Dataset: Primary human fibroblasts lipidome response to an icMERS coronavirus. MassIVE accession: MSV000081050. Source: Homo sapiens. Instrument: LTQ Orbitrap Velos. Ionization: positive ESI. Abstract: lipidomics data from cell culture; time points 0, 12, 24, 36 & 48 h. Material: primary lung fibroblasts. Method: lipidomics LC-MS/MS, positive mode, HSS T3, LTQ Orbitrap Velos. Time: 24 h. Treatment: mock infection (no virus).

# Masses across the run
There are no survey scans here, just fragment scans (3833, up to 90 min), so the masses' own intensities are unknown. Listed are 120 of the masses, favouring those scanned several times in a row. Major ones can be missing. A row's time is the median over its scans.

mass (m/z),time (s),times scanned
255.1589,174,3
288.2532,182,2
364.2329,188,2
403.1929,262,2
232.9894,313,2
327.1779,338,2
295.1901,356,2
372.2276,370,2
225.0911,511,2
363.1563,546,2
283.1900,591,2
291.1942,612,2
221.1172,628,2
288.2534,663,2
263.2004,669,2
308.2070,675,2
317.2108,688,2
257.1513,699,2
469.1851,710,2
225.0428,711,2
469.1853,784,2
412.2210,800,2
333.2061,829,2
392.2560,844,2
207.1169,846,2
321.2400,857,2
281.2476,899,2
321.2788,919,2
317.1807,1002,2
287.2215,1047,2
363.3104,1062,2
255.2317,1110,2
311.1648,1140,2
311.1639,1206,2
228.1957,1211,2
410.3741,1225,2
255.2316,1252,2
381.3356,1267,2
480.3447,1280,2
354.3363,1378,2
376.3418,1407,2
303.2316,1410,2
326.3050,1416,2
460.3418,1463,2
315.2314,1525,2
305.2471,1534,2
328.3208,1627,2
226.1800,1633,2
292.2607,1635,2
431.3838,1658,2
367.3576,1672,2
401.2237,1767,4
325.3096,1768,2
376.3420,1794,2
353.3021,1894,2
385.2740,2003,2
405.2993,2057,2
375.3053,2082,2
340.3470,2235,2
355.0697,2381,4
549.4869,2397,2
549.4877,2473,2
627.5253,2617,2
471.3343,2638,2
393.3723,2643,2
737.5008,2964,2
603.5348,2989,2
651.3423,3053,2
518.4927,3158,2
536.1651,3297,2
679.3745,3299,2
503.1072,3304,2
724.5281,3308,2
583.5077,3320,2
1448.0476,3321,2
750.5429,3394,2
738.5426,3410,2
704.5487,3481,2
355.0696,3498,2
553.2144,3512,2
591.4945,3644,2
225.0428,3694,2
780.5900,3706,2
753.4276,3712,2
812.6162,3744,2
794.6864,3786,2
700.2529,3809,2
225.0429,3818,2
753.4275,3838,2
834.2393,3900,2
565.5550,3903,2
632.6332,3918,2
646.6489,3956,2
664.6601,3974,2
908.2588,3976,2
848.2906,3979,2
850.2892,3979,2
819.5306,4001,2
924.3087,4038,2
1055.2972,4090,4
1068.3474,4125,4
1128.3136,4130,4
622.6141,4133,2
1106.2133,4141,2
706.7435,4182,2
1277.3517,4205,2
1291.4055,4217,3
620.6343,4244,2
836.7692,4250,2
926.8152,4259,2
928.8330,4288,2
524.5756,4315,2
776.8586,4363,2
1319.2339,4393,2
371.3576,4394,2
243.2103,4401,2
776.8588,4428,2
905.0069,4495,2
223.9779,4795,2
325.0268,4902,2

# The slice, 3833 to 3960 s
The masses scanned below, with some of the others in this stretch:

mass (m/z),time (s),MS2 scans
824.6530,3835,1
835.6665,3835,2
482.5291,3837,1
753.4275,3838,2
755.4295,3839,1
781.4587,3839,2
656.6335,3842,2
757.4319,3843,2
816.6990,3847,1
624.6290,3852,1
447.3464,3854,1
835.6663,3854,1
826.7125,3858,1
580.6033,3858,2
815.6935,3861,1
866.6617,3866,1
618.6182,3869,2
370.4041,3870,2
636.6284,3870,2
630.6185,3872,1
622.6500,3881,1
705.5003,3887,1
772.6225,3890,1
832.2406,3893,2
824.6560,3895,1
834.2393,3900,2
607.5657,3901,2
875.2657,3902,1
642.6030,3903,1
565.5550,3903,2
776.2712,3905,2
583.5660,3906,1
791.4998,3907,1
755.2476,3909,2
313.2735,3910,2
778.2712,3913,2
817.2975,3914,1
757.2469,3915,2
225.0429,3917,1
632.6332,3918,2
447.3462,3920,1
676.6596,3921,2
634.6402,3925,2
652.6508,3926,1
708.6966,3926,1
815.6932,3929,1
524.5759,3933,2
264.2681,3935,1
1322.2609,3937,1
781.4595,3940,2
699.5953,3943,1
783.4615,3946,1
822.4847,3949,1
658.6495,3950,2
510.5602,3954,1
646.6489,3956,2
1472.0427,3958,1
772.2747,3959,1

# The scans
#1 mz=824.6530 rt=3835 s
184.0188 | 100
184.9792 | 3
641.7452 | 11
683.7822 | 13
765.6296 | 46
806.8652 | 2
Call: Tentative composition C48H91NO7P+. Much of the strong signal is not assigned to this ion.

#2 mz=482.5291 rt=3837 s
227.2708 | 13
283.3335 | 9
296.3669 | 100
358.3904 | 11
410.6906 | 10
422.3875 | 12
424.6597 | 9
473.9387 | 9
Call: Composition C32H68NO+; not identified further. This scan alone may not settle the call.

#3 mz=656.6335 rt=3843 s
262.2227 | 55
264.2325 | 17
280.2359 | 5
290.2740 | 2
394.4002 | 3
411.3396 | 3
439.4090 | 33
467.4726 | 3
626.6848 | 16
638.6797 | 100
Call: Composition C44H82NO2+; not identified further. This scan alone may not settle the call. Much of the strong signal is not assigned to this ion.

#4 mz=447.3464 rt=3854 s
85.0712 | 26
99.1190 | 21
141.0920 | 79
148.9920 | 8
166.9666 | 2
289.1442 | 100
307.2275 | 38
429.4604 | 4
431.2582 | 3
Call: Tentative composition C28H47O4+. Much of the strong signal is not assigned to this ion.

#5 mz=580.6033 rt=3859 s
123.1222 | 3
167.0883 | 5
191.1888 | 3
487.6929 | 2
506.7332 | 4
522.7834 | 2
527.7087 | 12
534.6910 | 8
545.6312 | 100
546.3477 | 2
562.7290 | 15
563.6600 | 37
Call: Tentative composition C38H78NO2+. This scan alone may not settle the call. Much of the strong signal is not assigned to this ion.

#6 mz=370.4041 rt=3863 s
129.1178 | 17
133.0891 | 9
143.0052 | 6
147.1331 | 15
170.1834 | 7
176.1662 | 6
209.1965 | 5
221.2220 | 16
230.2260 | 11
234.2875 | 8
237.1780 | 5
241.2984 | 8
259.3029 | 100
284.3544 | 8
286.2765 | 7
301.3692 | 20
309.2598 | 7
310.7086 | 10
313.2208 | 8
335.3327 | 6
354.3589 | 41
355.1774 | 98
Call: Composition C24H52NO+; not identified further. This scan alone may not settle the call. Much of the strong signal is not assigned to this ion.

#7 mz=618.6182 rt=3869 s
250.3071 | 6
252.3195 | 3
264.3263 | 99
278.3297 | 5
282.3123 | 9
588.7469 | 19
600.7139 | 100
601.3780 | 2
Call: Composition C41H80NO2+; not identified further. This scan alone may not settle the call. Much of the strong signal is not assigned to this ion.

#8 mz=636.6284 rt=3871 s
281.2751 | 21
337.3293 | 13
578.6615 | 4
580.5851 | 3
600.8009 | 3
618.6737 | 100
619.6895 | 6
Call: Tentative composition C41H82NO3+. Much of the strong signal is not assigned to this ion.

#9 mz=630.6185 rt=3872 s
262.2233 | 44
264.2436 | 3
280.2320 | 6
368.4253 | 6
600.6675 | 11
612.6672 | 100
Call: Tentative composition C42H80NO2+. This scan alone may not settle the call. Much of the strong signal is not assigned to this ion.

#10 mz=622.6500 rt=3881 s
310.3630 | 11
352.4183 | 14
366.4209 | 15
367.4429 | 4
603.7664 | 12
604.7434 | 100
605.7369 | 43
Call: Likely inorganic or metal-containing ion. This scan alone may not settle the call. Confidence 0.78.

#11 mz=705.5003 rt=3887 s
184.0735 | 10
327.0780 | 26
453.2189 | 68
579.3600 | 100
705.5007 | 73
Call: Tentative composition C45H70O4P+. This scan alone may not settle the call. Confidence 0.71.
Candidates for C45H69O4P [M+H]+, with the chance of each:
tris(4-nonylphenyl) phosphate, CCCCCCCCCc1ccc(OP(=O)(Oc2ccc(CCCCCCCCC)cc2)Oc2ccc(CCCCCCCCC)cc2)cc1, p=0.05
tris(2-nonylphenyl) phosphate, CCCCCCCCCc1ccccc1OP(=O)(Oc1ccccc1CCCCCCCCC)Oc1ccccc1CCCCCCCCC, p=0.05
other, p=0.90

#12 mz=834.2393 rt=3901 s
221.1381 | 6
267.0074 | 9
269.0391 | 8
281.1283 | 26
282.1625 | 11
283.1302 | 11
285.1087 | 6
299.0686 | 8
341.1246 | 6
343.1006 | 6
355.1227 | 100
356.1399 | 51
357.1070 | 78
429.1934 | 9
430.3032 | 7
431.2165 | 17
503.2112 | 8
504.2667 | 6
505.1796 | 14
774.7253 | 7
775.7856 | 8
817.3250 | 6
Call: Likely siloxane background ion. This scan alone may not settle the call. Confidence 0.93.

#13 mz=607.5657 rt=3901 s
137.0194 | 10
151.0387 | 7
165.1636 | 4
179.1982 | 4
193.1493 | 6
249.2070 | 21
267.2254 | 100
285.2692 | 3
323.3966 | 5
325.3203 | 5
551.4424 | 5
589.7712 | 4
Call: Composition C39H75O4+; not identified further. This scan alone may not settle the call. Much of the strong signal is not assigned to this ion.

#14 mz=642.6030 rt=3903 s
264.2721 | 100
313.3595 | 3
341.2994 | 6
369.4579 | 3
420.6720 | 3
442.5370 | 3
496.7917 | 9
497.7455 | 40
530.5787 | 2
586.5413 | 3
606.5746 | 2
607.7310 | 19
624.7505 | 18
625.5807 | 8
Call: Tentative composition C39H80NO5+. Much of the strong signal is not assigned to this ion.

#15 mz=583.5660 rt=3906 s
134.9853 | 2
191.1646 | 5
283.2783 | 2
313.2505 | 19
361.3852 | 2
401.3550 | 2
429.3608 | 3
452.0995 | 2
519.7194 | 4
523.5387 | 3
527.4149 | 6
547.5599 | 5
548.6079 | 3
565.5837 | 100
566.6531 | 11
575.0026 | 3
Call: Likely inorganic or metal-containing ion. Confidence 0.80.

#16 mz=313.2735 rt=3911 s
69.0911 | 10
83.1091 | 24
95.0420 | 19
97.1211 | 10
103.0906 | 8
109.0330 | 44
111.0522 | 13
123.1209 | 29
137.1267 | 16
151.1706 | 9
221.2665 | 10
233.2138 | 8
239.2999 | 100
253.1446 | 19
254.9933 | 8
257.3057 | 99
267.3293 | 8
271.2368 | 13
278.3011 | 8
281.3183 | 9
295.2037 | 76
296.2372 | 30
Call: Composition C19H37O3+; not identified further. This scan alone may not settle the call. Much of the strong signal is not assigned to this ion.

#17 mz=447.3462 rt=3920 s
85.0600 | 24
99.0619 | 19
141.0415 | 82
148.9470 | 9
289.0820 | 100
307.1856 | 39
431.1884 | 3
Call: Tentative composition C28H47O4+. This scan alone may not settle the call. Much of the strong signal is not assigned to this ion.

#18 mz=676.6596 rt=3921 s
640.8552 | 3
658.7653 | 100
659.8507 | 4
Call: Composition C44H86NO3+; not identified further. This scan alone may not settle the call. Much of the strong signal is not assigned to this ion.

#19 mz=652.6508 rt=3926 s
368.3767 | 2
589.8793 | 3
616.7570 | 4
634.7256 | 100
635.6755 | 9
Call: Likely inorganic or metal-containing ion. Confidence 0.65.

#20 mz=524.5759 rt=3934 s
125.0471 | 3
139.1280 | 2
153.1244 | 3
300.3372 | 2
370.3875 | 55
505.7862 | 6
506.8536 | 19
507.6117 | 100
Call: Tentative composition C35H74NO+. This scan alone may not settle the call. Much of the strong signal is not assigned to this ion.

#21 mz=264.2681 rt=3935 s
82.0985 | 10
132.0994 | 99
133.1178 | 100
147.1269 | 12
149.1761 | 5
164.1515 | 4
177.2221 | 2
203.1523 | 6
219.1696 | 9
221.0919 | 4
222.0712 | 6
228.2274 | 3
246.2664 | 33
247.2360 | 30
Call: Tentative composition C18H34N+. May be an in-source fragment. Much of the strong signal is not assigned to this ion.

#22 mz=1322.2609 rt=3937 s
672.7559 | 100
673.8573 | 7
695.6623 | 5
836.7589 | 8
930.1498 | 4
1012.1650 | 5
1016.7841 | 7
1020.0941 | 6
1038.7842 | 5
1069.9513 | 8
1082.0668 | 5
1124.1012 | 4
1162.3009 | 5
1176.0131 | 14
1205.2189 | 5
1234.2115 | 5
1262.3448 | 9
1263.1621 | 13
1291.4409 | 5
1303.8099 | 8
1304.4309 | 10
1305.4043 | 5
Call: Composition C84H166N2NaO6+; not identified further. This ion alone may not settle the call. Much of the strong signal is not assigned to this ion.

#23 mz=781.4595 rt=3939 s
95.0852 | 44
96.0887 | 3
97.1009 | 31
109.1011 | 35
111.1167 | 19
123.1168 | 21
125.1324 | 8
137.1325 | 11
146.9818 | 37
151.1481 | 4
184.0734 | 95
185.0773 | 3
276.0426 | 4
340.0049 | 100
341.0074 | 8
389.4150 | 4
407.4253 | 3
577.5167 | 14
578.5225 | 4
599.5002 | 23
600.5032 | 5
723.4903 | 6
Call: Low-mass fragments fit 123.1168 C9H15+, 111.1167 C8H15+, 109.1011 C8H13+, 97.1009 C7H13+, 95.0852 C7H11+.

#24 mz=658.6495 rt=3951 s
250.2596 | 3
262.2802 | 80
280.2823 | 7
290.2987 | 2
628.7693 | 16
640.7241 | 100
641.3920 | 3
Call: Composition C44H84NO2+; not identified further. This scan alone may not settle the call. Much of the strong signal is not assigned to this ion.

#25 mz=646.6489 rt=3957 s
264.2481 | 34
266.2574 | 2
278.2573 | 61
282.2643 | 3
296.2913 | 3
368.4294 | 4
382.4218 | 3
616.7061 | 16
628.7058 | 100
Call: Composition C43H84NO2+; not identified further. This scan alone may not settle the call. Much of the strong signal is not assigned to this ion.

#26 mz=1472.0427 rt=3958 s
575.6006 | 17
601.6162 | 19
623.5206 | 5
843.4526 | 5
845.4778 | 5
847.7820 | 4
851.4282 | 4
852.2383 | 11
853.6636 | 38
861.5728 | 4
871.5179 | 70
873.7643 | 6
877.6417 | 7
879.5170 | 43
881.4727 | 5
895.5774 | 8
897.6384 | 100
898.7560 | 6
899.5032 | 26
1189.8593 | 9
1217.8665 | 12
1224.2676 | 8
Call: Tentative composition C81H150NO17P2+. What was isolated is the M+1 isotope of that ion.

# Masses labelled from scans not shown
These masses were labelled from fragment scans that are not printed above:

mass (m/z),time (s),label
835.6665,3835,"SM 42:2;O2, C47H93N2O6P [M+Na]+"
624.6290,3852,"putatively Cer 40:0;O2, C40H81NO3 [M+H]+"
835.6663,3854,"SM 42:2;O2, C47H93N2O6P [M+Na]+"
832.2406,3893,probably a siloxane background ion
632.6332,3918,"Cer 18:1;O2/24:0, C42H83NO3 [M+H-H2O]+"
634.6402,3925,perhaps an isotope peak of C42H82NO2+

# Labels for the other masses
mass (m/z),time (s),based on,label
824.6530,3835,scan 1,tentatively C48H91NO7P+ (the spectrum may be mixed)
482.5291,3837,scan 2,probably C32H68NO+
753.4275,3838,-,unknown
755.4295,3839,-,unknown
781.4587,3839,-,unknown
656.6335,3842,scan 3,probably C44H82NO2+ (the spectrum may be mixed)
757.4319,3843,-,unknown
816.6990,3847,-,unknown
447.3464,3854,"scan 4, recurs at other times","tentatively C28H47O4+ (the spectrum may be mixed) (perhaps background, or a peak's tail)"
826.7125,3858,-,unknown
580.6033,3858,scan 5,tentatively C38H78NO2+ (the spectrum may be mixed)
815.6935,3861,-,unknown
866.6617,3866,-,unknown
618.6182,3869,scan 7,probably C41H80NO2+ (the spectrum may be mixed)
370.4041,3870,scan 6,probably C24H52NO+ (the spectrum may be mixed)
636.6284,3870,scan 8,tentatively C41H82NO3+ (the spectrum may be mixed)
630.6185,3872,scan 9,tentatively C42H80NO2+ (the spectrum may be mixed)
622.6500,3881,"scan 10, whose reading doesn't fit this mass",unknown
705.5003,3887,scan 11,tentatively C45H70O4P+
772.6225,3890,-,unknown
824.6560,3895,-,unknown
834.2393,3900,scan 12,probably a siloxane background ion
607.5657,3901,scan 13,probably C39H75O4+ (the spectrum may be mixed)
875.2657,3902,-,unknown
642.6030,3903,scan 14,tentatively C39H80NO5+ (the spectrum may be mixed)
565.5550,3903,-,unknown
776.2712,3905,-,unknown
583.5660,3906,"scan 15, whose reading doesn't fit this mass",unknown
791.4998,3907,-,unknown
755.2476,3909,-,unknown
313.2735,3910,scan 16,probably C19H37O3+ (the spectrum may be mixed)
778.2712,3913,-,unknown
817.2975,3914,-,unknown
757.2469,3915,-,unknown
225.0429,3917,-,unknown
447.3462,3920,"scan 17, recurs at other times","tentatively C28H47O4+ (the spectrum may be mixed) (perhaps background, or a peak's tail)"
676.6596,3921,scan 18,probably C44H86NO3+ (the spectrum may be mixed)
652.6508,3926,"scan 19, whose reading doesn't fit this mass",unknown
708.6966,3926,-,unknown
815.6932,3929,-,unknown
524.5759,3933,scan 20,tentatively C35H74NO+ (the spectrum may be mixed)
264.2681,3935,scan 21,tentatively C18H34N+ (the spectrum may be mixed)
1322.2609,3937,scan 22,probably C84H166N2NaO6+ (the spectrum may be mixed)
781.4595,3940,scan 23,unknown
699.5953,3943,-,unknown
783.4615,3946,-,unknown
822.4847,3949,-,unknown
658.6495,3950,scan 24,probably C44H84NO2+ (the spectrum may be mixed)
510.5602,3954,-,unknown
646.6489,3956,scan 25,probably C43H84NO2+ (the spectrum may be mixed)
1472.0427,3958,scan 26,perhaps an isotope peak of C81H150NO17P2+
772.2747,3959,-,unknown